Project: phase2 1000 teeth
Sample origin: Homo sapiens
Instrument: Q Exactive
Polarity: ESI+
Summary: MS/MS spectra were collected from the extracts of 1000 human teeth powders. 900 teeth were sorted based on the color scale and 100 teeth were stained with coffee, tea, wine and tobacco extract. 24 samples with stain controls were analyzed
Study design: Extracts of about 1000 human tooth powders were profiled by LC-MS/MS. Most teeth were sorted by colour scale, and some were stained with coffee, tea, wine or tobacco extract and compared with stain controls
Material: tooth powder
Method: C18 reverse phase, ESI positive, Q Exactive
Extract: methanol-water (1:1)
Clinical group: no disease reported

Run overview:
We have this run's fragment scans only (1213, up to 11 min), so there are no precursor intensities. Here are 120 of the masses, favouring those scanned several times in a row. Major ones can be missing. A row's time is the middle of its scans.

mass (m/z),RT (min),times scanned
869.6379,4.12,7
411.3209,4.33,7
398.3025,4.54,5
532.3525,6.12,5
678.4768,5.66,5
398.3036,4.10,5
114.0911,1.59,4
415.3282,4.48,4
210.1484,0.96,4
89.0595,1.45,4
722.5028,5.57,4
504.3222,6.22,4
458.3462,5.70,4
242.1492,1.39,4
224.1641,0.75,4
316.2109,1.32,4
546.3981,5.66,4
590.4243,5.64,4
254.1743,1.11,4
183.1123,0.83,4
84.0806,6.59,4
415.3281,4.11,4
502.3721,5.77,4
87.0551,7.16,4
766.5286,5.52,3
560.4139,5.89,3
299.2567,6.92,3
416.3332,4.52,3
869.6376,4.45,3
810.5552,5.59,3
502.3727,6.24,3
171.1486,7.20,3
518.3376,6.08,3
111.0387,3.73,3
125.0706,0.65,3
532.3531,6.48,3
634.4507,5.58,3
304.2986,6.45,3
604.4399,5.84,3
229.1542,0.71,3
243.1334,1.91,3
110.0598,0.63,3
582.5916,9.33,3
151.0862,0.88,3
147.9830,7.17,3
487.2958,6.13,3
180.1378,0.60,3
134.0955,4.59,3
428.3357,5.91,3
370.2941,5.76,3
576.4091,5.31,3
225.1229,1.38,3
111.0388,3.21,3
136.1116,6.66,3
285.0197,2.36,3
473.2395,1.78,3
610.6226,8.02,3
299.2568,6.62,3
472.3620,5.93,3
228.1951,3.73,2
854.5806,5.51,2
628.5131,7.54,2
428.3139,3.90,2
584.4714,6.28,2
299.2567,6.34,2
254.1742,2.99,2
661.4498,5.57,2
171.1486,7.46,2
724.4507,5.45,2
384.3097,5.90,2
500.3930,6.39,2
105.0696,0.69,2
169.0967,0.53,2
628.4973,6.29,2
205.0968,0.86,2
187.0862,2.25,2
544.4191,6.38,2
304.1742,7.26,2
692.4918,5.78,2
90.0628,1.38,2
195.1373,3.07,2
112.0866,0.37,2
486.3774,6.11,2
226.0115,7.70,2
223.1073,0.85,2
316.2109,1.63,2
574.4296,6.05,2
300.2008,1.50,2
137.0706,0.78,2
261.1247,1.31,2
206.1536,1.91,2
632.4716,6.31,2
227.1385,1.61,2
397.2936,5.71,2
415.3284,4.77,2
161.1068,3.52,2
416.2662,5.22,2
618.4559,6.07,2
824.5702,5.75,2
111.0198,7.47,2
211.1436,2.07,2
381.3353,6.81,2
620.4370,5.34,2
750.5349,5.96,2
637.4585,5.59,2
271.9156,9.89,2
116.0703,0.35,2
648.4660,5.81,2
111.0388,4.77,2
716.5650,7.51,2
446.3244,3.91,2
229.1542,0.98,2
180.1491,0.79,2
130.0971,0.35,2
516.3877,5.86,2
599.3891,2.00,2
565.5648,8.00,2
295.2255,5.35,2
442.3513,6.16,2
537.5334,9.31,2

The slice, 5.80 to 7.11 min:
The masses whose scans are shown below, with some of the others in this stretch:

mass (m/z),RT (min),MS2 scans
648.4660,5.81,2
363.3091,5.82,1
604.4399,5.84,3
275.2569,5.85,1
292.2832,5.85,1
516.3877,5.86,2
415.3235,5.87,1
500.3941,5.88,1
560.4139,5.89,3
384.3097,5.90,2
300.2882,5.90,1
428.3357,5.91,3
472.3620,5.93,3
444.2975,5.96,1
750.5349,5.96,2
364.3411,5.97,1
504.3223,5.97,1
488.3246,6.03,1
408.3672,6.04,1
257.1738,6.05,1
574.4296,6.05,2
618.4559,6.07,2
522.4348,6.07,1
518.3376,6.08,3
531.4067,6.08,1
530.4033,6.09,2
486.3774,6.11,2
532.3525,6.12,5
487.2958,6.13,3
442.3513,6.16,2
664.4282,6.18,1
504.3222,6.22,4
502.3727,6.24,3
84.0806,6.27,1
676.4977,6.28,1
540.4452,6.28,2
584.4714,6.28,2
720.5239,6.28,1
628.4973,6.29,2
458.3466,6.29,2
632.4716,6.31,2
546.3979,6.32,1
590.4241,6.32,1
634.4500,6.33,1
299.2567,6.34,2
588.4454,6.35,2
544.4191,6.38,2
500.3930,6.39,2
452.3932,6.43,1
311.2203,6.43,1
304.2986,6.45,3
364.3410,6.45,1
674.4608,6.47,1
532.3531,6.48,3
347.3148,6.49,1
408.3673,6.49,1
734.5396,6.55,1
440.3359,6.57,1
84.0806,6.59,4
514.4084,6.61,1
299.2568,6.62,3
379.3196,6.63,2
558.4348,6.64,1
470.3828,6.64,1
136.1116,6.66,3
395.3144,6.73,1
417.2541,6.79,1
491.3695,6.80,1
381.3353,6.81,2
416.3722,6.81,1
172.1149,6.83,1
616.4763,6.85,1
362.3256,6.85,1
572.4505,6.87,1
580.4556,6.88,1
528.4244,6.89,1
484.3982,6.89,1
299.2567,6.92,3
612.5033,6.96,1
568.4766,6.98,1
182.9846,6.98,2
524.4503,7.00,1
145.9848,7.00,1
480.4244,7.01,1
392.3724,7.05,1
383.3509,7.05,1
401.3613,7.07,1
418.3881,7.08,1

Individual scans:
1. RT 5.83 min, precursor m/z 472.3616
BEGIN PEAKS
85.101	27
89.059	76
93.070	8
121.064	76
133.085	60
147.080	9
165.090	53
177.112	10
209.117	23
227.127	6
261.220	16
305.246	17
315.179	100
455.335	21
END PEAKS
C26H50NO6+; most likely C26H46O6 as [M+NH4]+. No structure assigned. (p = 0.99). Likely class: Benzene and substituted derivatives.
Structure candidates for C26H46O6 [M+NH4]+, most likely first:
CCCCCCCC(C)(C)c1ccc(OCCOCCOCCOCCOCCO)cc1 (in silico), p=0.07
CCCCCCCCCCc1ccc(OCCOCCOCCOCCOCCO)cc1 (in silico), p=0.06
not listed, p=0.87
Peak assignments:
85.101: C6H13+
93.070: C7H9+
121.064: C8H9O+
147.080: C10H11O+
165.090: C10H13O2+
209.117: C12H17O3+
227.127: C12H19O4+
315.179: C16H27O6+
455.335: C26H47O6+ loss of NH3

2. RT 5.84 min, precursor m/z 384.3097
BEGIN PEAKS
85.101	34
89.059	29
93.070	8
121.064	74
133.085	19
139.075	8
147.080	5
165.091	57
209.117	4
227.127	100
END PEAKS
C22H42NO4+; most likely C22H38O4 as [M+NH4]+. No structure assigned. (p = 0.96).
Structure candidates for C22H38O4 [M+NH4]+, most likely first:
2-[2-(2-decoxyethoxy)ethoxy]ethoxybenzene, CCCCCCCCCCOCCOCCOCCOc1ccccc1, p=0.12
not listed, p=0.88
Peak assignments:
85.101: C6H13+
93.070: C7H9+
121.064: C8H9O+
139.075: C8H11O2+
147.080: C10H11O+
165.091: C10H13O2+
209.117: C12H17O3+
227.127: C12H19O4+

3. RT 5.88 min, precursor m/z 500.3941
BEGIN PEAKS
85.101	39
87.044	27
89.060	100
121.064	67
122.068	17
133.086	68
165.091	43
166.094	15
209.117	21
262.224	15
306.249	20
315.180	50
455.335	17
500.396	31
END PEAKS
C28H54NO6+; most likely C28H50O6 as [M+NH4]+. No structure assigned. (p = 0.88).
Structure candidates for C28H50O6 [M+NH4]+, most likely first:
CCCCCCCCCCCCc1ccc(OCCOCCOCCOCCOCCO)cc1, p=0.23
CCCCCCCCCC(C)(C)c1ccc(OCCOCCOCCOCCOCCO)cc1 (in silico), p=0.04
not listed, p=0.73
Peak assignments:
85.101: C6H13+
87.044: C4H7O2+
121.064: C8H9O+
165.091: C10H13O2+
209.117: C12H17O3+
315.180: C16H27O6+
455.335: C26H47O6+ loss of C2H7N
500.396: precursor

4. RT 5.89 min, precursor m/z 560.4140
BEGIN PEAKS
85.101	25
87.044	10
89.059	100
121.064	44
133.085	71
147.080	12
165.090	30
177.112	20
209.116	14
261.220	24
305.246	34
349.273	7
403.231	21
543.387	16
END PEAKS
C30H58NO8+; most likely C30H54O8 as [M+NH4]+. No structure assigned. (p = 0.99).
Peak assignments:
85.101: C6H13+
87.044: C4H7O2+
121.064: C8H9O+
147.080: C10H11O+
165.090: C10H13O2+
209.116: C12H17O3+
261.220: C18H29O+
305.246: C20H33O2+
403.231: C20H35O8+
543.387: C30H55O8+ loss of NH3

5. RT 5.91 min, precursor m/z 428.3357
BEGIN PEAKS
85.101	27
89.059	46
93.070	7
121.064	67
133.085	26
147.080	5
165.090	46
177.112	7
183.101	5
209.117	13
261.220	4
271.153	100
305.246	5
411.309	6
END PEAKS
C24H46NO5+; most likely C24H42O5 as [M+NH4]+. No structure assigned. (p = 0.99).
Peak assignments:
85.101: C6H13+
93.070: C7H9+
121.064: C8H9O+
147.080: C10H11O+
165.090: C10H13O2+
183.101: C10H15O3+
209.117: C12H17O3+
271.153: C14H23O5+
411.309: C24H43O5+ loss of NH3

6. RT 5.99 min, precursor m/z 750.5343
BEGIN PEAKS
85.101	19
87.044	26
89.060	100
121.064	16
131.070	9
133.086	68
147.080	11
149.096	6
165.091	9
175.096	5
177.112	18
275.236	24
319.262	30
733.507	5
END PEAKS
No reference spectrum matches. Formula candidates: C39H76NO12+ 0.77. Under C39H76NO12+: peaks explained: 733.507 C39H73O12+, 319.262 C21H35O2+, 275.236 C19H31O+, 177.112 C8H17O4+, 175.096 C8H15O4+, 165.091 C10H13O2+, 149.096 C10H13O+, 147.080 C10H11O+, 133.086 C6H13O3+, 131.070 C6H11O3+, 121.064 C8H9O+, 89.060 C4H9O2+, 87.044 C4H7O2+, 85.101 C6H13+.

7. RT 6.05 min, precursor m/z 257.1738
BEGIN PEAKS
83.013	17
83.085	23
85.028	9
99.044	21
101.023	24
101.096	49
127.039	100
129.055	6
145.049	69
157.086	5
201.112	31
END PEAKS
C14H25O4+; most likely C14H24O4 as [M+H]+. No structure assigned. (p = 0.72).
Peak assignments:
83.013: C4H3O2+
83.085: C6H11+
85.028: C4H5O2+
99.044: C5H7O2+
101.023: C4H5O3+
101.096: C6H13O+
127.039: C6H7O3+
129.055: C6H9O3+
145.049: C6H9O4+
157.086: C8H13O3+
201.112: C10H17O4+ loss of C4H8

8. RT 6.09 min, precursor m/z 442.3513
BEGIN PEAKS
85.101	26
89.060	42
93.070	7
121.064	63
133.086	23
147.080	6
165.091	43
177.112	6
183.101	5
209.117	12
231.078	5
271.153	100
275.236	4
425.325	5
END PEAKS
C25H48NO5+; most likely C25H44O5 as [M+NH4]+. No structure assigned. (p = 0.87).
Peak assignments:
85.101: C6H13+
93.070: C7H9+
121.064: C8H9O+
147.080: C10H11O+
165.091: C10H13O2+
183.101: C10H15O3+
209.117: C12H17O3+
271.153: C14H23O5+
425.325: C25H45O5+ loss of NH3

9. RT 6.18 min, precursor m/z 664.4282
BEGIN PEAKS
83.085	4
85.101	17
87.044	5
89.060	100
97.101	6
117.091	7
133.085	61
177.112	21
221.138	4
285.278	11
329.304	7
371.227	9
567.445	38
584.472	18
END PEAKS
[M+NH4]+ of C30H62O12S; a weak lead is CCCCCCCCCCCCCCOCCOCCOCCOCCOCCOCCOCCOCCOS(=O)(=O)O or something close to it. (p = 0.70).
Peak assignments:
83.085: C6H11+
85.101: C6H13+
87.044: C4H7O2+
89.060: C4H9O2+
97.101: C7H13+
117.091: C6H13O2+
133.085: C6H13O3+
177.112: C8H17O4+
221.138: C10H21O5+
285.278: C18H37O2+
329.304: C20H41O3+
371.227: C16H35O9+
567.445: C30H63O9+ loss of H3NO3S

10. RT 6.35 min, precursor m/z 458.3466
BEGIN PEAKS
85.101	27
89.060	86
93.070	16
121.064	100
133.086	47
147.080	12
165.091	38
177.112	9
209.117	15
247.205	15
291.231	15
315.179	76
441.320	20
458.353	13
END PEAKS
C25H48NO6+; most likely C25H44O6 as [M+NH4]+. No structure assigned. (p = 1.00).
Structure candidates for C25H44O6 [M+NH4]+, most likely first:
CCCCCCC(C)(C)c1ccc(OCCOCCOCCOCCOCCO)cc1, p=0.28
CCCCCCCCCc1ccc(OCCOCCOCCOCCOCCO)cc1, p=0.14
not listed, p=0.58
Peak assignments:
85.101: C6H13+
93.070: C7H9+
121.064: C8H9O+
147.080: C10H11O+
165.091: C10H13O2+
209.117: C12H17O3+
247.205: C17H27O+
315.179: C16H27O6+
441.320: C25H45O6+ loss of NH3

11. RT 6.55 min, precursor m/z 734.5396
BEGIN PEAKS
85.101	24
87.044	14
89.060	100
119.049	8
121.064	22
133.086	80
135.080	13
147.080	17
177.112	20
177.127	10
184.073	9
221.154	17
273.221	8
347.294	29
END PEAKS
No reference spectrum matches. Formula candidates: C39H76NO11+ 0.88. Under C39H76NO11+: assigned ions: 347.294 C23H39O2+, 273.221 C19H29O+, 177.127 C12H17O+, 147.080 C10H11O+, 135.080 C9H11O+, 121.064 C8H9O+, 119.049 C8H7O+, 87.044 C4H7O2+, 85.101 C6H13+.

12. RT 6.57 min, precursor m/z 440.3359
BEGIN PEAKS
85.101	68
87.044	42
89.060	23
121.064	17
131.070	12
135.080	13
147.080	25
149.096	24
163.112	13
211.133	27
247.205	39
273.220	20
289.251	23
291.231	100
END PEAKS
Best ion formula, uncertain: C25H46NO5+. (p = 0.60).
Peak assignments:
85.101: C6H13+
87.044: C4H7O2+
121.064: C8H9O+
131.070: C6H11O3+
135.080: C9H11O+
147.080: C10H11O+
149.096: C10H13O+
163.112: C11H15O+
211.133: C12H19O3+
247.205: C17H27O+
289.251: C20H33O+
291.231: C19H31O2+

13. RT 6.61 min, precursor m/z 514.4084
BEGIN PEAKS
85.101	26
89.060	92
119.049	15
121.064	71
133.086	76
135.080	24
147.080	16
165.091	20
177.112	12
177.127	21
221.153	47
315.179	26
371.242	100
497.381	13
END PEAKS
C29H56NO6+; most likely C29H52O6 as [M+NH4]+. No structure assigned. (p = 0.99). Likely class: Benzene and substituted derivatives.
Peak assignments:
85.101: C6H13+
119.049: C8H7O+
121.064: C8H9O+
135.080: C9H11O+
147.080: C10H11O+
165.091: C10H13O2+
177.127: C12H17O+
221.153: C14H21O2+
315.179: C16H27O6+
371.242: C20H35O6+
497.381: C29H53O6+ loss of NH3

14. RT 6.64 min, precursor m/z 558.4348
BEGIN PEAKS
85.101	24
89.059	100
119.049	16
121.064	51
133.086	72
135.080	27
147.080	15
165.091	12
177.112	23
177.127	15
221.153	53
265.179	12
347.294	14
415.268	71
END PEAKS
C31H60NO7+; most likely C31H56O7 as [M+NH4]+. No structure assigned. (p = 0.99).
Peak assignments:
85.101: C6H13+
119.049: C8H7O+
121.064: C8H9O+
135.080: C9H11O+
147.080: C10H11O+
165.091: C10H13O2+
177.127: C12H17O+
221.153: C14H21O2+
265.179: C16H25O3+
415.268: C22H39O7+

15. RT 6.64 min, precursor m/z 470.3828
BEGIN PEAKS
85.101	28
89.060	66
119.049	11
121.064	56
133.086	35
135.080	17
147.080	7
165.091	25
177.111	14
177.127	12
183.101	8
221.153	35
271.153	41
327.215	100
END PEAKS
C27H52NO5+; most likely C27H48O5 as [M+NH4]+. No structure assigned. (p = 0.95).
Peak assignments:
85.101: C6H13+
119.049: C8H7O+
121.064: C8H9O+
135.080: C9H11O+
147.080: C10H11O+
165.091: C10H13O2+
177.127: C12H17O+
183.101: C10H15O3+
221.153: C14H21O2+
271.153: C14H23O5+
327.215: C18H31O5+

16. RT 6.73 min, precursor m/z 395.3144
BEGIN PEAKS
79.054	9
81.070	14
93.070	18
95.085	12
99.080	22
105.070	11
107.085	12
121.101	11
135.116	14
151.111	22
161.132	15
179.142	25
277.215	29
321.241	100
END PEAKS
Best ion formula, uncertain: C24H43O4+. (p = 0.85).
Peak assignments:
79.054: C6H7+
81.070: C6H9+
93.070: C7H9+
95.085: C7H11+
99.080: C6H11O+
105.070: C8H9+
107.085: C8H11+
121.101: C9H13+
135.116: C10H15+
151.111: C10H15O+
161.132: C12H17+
179.142: C12H19O+
277.215: C18H29O2+
321.241: C20H33O3+ loss of C4H10O

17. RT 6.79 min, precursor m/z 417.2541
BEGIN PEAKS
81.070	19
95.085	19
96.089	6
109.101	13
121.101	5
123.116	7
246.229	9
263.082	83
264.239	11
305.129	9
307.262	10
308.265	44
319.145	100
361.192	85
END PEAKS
C25H38O3P+; most likely C25H37O3P as [M+H]+. No structure assigned. A better scan would help confirm this. (p = 0.81).
Structure candidates for C25H37O3P [M+H]+, most likely first:
CC(C)(C)c1ccc(OP(C)(=O)Oc2ccc(C(C)(C)C)cc2C(C)(C)C)cc1 (in silico), p=0.06
Cc1ccc(OP(O)Oc2ccc(C(C)(C)C)cc2C(C)(C)C)c(C(C)(C)C)c1, p=0.04
Cc1cc(C(C)(C)C)ccc1OP(O)Oc1ccc(C(C)(C)C)cc1C(C)(C)C, p=0.03
not listed, p=0.87
Peak assignments:
81.070: C6H9+
95.085: C7H11+
109.101: C8H13+
121.101: C9H13+
123.116: C9H15+
263.082: C14H16O3P+
305.129: C17H22O3P+
319.145: C18H24O3P+ loss of C7H14
361.192: C21H30O3P+ loss of C4H8

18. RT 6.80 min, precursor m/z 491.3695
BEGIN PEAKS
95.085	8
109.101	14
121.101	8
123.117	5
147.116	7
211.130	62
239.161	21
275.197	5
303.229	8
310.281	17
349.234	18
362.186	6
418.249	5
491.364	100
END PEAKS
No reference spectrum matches. Formula: undetermined. Small ions: 147.116 C11H15+, 123.117 C9H15+, 121.101 C9H13+, 109.101 C8H13+, 95.085 C7H11+.

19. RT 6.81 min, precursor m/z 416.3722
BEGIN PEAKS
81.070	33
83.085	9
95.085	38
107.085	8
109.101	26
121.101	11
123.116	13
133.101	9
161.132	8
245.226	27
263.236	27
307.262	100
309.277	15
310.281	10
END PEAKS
Composition C24H50NO4+; not identified further. A better scan would help confirm this. Much of the strong signal is not assigned to this ion.

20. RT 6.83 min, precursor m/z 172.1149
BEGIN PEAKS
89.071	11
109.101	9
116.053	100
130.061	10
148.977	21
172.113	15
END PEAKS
C9H18NS+; most likely C9H17NS as [M+H]+. No structure assigned. (p = 0.73).
Structure candidates for C9H17NS [M+H]+, most likely first:
CC1=NC(CC(C)C)SC1C, p=0.09
CCC(C)CCCCN=C=S (in silico), p=0.03
not listed, p=0.88
Peak assignments:
109.101: C8H13+ loss of CH5NS
116.053: C5H10NS+ loss of C4H8

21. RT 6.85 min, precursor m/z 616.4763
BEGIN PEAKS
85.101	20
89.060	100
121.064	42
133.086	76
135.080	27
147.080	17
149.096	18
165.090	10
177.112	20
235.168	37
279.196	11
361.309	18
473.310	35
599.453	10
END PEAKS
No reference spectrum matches. Formula candidates: C34H66NO8+ 0.88. Under C34H66NO8+: peaks explained: 473.310 C25H45O8+, 279.196 C17H27O3+, 235.168 C15H23O2+, 165.090 C10H13O2+, 149.096 C10H13O+, 147.080 C10H11O+, 135.080 C9H11O+, 121.064 C8H9O+, 85.101 C6H13+.

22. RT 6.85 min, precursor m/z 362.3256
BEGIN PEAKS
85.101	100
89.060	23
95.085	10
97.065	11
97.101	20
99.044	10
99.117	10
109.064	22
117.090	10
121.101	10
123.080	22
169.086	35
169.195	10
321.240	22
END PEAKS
Best ion formula, uncertain: C20H44NO4+. (p = 0.82).
Peak assignments:
85.101: C6H13+
95.085: C7H11+
97.065: C6H9O+
97.101: C7H13+
99.044: C5H7O2+
99.117: C7H15+
109.064: C7H9O+
117.090: C6H13O2+
121.101: C9H13+
123.080: C8H11O+
169.195: C12H25+

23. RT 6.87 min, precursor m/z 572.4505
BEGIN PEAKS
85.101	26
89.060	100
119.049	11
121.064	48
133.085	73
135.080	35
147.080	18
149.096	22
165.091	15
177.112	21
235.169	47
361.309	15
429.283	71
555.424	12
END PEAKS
C32H62NO7+; most likely C32H58O7 as [M+NH4]+. No structure assigned. (p = 0.99).
Peak assignments:
85.101: C6H13+
119.049: C8H7O+
121.064: C8H9O+
135.080: C9H11O+
147.080: C10H11O+
149.096: C10H13O+
165.091: C10H13O2+
235.169: C15H23O2+
429.283: C23H41O7+
555.424: C32H59O7+ loss of NH3

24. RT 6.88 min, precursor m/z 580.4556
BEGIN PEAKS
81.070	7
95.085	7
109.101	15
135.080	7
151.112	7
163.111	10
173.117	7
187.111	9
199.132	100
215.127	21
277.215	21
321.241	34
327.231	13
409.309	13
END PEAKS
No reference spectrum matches. Formula candidates: C34H62NO6+ 0.84. The first would be C34H58O6 as [M+NH4]+. Under C34H62NO6+: assigned product ions: 321.241 C20H33O3+, 277.215 C18H29O2+, 215.127 C11H19O4+, 199.132 C11H19O3+, 187.111 C13H15O+, 173.117 C9H17O3+, 163.111 C11H15O+, 151.112 C10H15O+, 135.080 C9H11O+, 109.101 C8H13+, 95.085 C7H11+, 81.070 C6H9+.

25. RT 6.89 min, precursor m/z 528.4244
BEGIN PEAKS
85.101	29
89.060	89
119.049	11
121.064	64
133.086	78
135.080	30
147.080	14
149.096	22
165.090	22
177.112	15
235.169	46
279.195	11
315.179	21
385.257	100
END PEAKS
C30H58NO6+; most likely C30H54O6 as [M+NH4]+. No structure assigned. (p = 1.00). Likely class: Benzene and substituted derivatives.
Peak assignments:
85.101: C6H13+
119.049: C8H7O+
121.064: C8H9O+
135.080: C9H11O+
147.080: C10H11O+
149.096: C10H13O+
165.090: C10H13O2+
235.169: C15H23O2+
279.195: C17H27O3+
315.179: C16H27O6+
385.257: C21H37O6+

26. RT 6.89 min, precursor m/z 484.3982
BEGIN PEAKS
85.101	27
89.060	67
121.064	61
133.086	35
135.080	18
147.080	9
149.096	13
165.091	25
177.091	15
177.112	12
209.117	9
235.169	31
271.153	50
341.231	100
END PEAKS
C28H54NO5+; most likely C28H50O5 as [M+NH4]+. No structure assigned. (p = 0.99).
Peak assignments:
85.101: C6H13+
121.064: C8H9O+
135.080: C9H11O+
147.080: C10H11O+
149.096: C10H13O+
165.091: C10H13O2+
177.091: C11H13O2+
209.117: C12H17O3+
235.169: C15H23O2+
271.153: C14H23O5+
341.231: C19H33O5+

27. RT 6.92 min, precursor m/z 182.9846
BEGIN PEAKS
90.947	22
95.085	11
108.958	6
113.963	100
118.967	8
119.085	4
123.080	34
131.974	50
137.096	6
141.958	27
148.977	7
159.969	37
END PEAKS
Reads as inorganic or metal-containing ion. (p = 0.80)

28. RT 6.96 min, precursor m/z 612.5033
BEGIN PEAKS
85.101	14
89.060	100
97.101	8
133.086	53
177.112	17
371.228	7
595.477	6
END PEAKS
[M+NH4]+ of C32H66O9; a weak lead is CCCCCCCCCCCCCCCCOCCOCCOCCOCCOCCOCCOCCOCCO or something close to it. (p = 0.54).
Peak assignments:
85.101: C6H13+
97.101: C7H13+
595.477: C32H67O9+ loss of NH3

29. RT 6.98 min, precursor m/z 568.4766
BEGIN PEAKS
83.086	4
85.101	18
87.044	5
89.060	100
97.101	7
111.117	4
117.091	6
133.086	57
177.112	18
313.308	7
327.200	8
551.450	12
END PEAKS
[M+NH4]+ of C30H62O8; a weak lead is CCCCCCCCCCCCCCCCOCCOCCOCCOCCOCCOCCOCCO or something close to it. (p = 0.70). Likely class: Organooxygen compounds.
Peak assignments:
83.086: C6H11+
85.101: C6H13+
87.044: C4H7O2+
97.101: C7H13+
111.117: C8H15+
117.091: C6H13O2+
327.200: C14H31O8+
551.450: C30H63O8+ loss of NH3

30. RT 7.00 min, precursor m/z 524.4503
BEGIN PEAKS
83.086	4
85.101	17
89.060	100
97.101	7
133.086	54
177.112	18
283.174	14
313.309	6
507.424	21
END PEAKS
[M+NH4]+ of C28H58O7; a weak lead is CCCCCCCCCCCCCCCCOCCOCCOCCOCCOCCOCCO or something close to it. (p = 0.57). Likely class: Organooxygen compounds.
Peak assignments:
83.086: C6H11+
85.101: C6H13+
97.101: C7H13+
283.174: C12H27O7+
507.424: C28H59O7+ loss of NH3

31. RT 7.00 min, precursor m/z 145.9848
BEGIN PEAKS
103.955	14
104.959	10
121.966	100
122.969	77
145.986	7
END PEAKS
Reads as inorganic or metal-containing ion. (p = 0.80)

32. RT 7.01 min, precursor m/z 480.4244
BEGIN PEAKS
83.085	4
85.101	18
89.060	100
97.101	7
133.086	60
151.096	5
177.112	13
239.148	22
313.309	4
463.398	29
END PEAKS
[M+NH4]+ of C26H54O6; a weak lead is 2-[2-[2-[2-(2-hexadecoxyethoxy)ethoxy]ethoxy]ethoxy]ethanol, CCCCCCCCCCCCCCCCOCCOCCOCCOCCOCCO or something close to it. (p = 0.56).
Peak assignments:
83.085: C6H11+
85.101: C6H13+
97.101: C7H13+
151.096: C6H15O4+
239.148: C10H23O6+
463.398: C26H55O6+ loss of NH3

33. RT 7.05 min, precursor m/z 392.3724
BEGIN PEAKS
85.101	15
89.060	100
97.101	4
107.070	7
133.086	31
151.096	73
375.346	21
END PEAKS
[M+NH4]+ of C22H46O4; probably 2-[2-(2-hexadecoxyethoxy)ethoxy]ethanol, CCCCCCCCCCCCCCCCOCCOCCOCCO or a near isomer. (p = 0.71). Likely class: Organooxygen compounds.
Peak assignments:
85.101: C6H13+
97.101: C7H13+
107.070: C4H11O3+
151.096: C6H15O4+
375.346: C22H47O4+ loss of NH3

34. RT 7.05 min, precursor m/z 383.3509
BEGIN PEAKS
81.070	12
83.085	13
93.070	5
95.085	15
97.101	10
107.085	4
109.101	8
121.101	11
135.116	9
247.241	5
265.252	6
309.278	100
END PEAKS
[M+H]+ of C24H46O3; a weak lead is 2-butoxyethyl (Z)-octadec-9-enoate, CCCCCCCCC=CCCCCCCCC(=O)OCCOCCCC or something close to it. (p = 0.64).
Peak assignments:
81.070: C6H9+
83.085: C6H11+
93.070: C7H9+
95.085: C7H11+
97.101: C7H13+
107.085: C8H11+
109.101: C8H13+
121.101: C9H13+
135.116: C10H15+
265.252: C18H33O+
309.278: C20H37O2+ loss of C4H10O

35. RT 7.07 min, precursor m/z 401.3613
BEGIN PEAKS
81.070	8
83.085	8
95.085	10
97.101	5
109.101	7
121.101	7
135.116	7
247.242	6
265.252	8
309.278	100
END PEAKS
Best ion formula, uncertain: C24H49O4+. Another ion of the same compound would help confirm this. Much of the strong signal is not assigned to this ion.

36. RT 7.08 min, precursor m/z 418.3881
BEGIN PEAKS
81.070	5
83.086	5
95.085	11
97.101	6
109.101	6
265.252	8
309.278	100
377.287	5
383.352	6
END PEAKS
Composition C24H52NO4+; not identified further. A better scan would help confirm this. Much of the strong signal is not assigned to this ion.

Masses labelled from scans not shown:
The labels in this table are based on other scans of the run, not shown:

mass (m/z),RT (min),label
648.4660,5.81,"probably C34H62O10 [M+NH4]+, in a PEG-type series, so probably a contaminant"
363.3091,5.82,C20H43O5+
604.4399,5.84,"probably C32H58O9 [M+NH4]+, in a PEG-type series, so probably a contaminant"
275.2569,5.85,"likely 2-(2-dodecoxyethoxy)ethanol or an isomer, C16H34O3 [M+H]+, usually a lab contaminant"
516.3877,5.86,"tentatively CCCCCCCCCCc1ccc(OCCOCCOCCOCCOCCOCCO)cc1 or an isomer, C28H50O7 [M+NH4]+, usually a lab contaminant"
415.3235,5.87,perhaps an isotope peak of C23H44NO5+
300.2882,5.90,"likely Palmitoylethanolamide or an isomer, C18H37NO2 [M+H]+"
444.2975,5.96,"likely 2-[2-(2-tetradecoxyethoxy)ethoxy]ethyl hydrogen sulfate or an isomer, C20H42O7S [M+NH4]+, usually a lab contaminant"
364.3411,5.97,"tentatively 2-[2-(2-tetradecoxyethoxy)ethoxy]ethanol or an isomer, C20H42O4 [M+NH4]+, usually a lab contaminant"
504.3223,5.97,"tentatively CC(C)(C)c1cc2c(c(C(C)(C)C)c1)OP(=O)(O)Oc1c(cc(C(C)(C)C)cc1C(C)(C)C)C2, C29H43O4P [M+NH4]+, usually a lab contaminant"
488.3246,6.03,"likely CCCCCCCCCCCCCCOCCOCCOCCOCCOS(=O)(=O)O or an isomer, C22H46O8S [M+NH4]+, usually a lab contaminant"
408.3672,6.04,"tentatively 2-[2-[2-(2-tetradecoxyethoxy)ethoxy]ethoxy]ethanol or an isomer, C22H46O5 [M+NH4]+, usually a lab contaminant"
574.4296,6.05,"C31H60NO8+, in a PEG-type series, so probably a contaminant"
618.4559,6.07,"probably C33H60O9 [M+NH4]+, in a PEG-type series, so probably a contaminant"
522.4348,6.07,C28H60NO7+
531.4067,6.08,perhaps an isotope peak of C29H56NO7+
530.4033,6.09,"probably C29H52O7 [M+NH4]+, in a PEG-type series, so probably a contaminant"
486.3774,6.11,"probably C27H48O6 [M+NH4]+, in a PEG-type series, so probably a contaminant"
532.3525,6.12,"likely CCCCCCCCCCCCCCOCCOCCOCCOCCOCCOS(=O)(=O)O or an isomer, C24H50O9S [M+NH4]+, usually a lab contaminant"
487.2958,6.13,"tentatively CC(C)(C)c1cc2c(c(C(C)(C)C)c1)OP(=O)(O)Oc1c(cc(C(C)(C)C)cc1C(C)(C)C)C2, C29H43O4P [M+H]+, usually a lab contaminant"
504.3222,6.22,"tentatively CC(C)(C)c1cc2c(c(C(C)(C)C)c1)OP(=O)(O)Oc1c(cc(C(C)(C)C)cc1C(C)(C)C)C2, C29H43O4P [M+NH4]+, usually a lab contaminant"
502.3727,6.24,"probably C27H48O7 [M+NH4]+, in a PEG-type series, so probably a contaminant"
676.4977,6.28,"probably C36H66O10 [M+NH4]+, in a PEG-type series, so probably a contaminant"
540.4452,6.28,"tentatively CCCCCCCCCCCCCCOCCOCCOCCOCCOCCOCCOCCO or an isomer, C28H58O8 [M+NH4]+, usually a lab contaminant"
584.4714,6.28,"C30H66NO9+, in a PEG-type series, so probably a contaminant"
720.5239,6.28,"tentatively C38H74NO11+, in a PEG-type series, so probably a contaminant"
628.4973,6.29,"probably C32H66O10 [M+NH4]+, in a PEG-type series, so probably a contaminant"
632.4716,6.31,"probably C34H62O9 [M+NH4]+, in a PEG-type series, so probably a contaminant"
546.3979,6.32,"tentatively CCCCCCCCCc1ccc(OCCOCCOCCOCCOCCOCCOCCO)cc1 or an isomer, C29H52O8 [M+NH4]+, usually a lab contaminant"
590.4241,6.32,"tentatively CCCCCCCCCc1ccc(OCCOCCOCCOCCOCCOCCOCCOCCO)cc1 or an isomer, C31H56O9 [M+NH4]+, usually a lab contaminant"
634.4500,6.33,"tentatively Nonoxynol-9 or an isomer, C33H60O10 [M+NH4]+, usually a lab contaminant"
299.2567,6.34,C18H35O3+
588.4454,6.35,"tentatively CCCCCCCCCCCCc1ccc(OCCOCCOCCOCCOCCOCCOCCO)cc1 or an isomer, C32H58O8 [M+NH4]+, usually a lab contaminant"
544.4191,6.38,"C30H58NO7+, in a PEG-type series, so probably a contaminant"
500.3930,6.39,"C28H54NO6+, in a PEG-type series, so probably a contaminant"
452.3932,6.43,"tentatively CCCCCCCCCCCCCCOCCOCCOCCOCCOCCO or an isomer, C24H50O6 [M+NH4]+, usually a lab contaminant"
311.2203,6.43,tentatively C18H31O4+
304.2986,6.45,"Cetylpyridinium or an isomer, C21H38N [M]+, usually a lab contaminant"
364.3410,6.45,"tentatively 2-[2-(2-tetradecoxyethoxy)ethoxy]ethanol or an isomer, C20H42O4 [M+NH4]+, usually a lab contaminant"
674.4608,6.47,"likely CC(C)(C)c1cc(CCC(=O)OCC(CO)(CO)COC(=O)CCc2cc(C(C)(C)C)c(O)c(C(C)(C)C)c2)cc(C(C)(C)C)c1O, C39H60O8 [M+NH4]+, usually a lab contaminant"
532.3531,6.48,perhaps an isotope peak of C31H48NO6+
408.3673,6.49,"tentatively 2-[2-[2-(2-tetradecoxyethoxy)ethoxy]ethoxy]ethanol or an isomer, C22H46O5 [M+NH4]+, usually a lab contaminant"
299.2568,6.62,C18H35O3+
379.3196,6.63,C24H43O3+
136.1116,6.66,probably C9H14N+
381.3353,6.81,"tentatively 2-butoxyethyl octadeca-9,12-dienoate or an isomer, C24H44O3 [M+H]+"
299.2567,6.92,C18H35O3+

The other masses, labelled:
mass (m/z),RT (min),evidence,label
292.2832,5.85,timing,"probably [M+NH4]+ of the molecule that gives 275.2569 (likely 2-(2-dodecoxyethoxy)ethanol or an isomer), usually a lab contaminant"
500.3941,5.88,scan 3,probably C28H50O6 [M+NH4]+
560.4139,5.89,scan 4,"probably C30H54O8 [M+NH4]+, in a PEG-type series, so probably a contaminant"
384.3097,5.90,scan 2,"probably C22H38O4 [M+NH4]+, in a PEG-type series, so probably a contaminant"
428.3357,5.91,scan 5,"probably C24H42O5 [M+NH4]+, in a PEG-type series, so probably a contaminant"
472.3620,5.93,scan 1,"probably C26H46O6 [M+NH4]+, in a PEG-type series, so probably a contaminant"
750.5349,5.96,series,"likely a PEG-type polymer or detergent, in a series 44.026 Da apart in neutral mass"
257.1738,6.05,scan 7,probably C14H24O4 [M+H]+
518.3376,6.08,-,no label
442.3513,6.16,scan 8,"probably C25H44O5 [M+NH4]+, in a PEG-type series, so probably a contaminant"
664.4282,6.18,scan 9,"tentatively CCCCCCCCCCCCCCOCCOCCOCCOCCOCCOCCOCCOCCOS(=O)(=O)O or an isomer, C30H62O12S [M+NH4]+, usually a lab contaminant"
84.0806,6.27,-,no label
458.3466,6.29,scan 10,"probably C25H44O6 [M+NH4]+, in a PEG-type series, so probably a contaminant"
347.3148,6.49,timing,"probably [M+H]+ of the molecule that gives 364.3410 (tentatively 2-[2-(2-tetradecoxyethoxy)ethoxy]ethanol or an isomer), usually a lab contaminant"
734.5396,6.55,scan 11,no label
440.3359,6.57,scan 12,tentatively C25H46NO5+
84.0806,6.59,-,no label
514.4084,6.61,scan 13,"probably C29H52O6 [M+NH4]+, in a PEG-type series, so probably a contaminant"
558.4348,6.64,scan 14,"probably C31H56O7 [M+NH4]+, in a PEG-type series, so probably a contaminant"
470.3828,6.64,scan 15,"probably C27H48O5 [M+NH4]+, in a PEG-type series, so probably a contaminant"
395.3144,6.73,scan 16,tentatively C24H43O4+
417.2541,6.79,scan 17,probably C25H37O3P [M+H]+
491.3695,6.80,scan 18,no label
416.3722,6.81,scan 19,probably C24H50NO4+ (the spectrum may be mixed)
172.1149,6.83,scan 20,probably C9H17NS [M+H]+
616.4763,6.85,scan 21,no label
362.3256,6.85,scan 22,tentatively C20H44NO4+
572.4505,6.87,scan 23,probably C32H58O7 [M+NH4]+
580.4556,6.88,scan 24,no label
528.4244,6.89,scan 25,probably C30H54O6 [M+NH4]+
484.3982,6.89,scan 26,probably C28H50O5 [M+NH4]+
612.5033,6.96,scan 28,"tentatively CCCCCCCCCCCCCCCCOCCOCCOCCOCCOCCOCCOCCOCCO or an isomer, C32H66O9 [M+NH4]+, usually a lab contaminant"
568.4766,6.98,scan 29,"tentatively CCCCCCCCCCCCCCCCOCCOCCOCCOCCOCCOCCOCCO or an isomer, C30H62O8 [M+NH4]+, usually a lab contaminant"
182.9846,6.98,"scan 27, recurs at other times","probably an inorganic or metal-containing ion (perhaps background, or a peak's tail)"
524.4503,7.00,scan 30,"tentatively CCCCCCCCCCCCCCCCOCCOCCOCCOCCOCCOCCO or an isomer, C28H58O7 [M+NH4]+, usually a lab contaminant"
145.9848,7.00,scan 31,probably an inorganic or metal-containing ion
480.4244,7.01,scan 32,"tentatively 2-[2-[2-[2-(2-hexadecoxyethoxy)ethoxy]ethoxy]ethoxy]ethanol or an isomer, C26H54O6 [M+NH4]+, usually a lab contaminant"
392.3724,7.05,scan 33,"likely 2-[2-(2-hexadecoxyethoxy)ethoxy]ethanol or an isomer, C22H46O4 [M+NH4]+, usually a lab contaminant"
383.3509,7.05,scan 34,"tentatively 2-butoxyethyl (Z)-octadec-9-enoate or an isomer, C24H46O3 [M+H]+"
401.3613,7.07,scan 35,tentatively C24H49O4+ (the spectrum may be mixed)
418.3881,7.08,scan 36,probably C24H52NO4+ (the spectrum may be mixed)

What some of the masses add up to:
- At 5.85 min, 2 masses probably come from one molecule, likely 2-(2-dodecoxyethoxy)ethanol or an isomer (C16H34O3), usually a lab contaminant: 275.2569 [M+H]+ and 292.2832 [M+NH4]+.
- At 6.45 min, 2 masses probably come from one molecule, tentatively 2-[2-(2-tetradecoxyethoxy)ethoxy]ethanol or an isomer (C20H42O4), usually a lab contaminant: 364.3410 [M+NH4]+ and 347.3148 [M+H]+.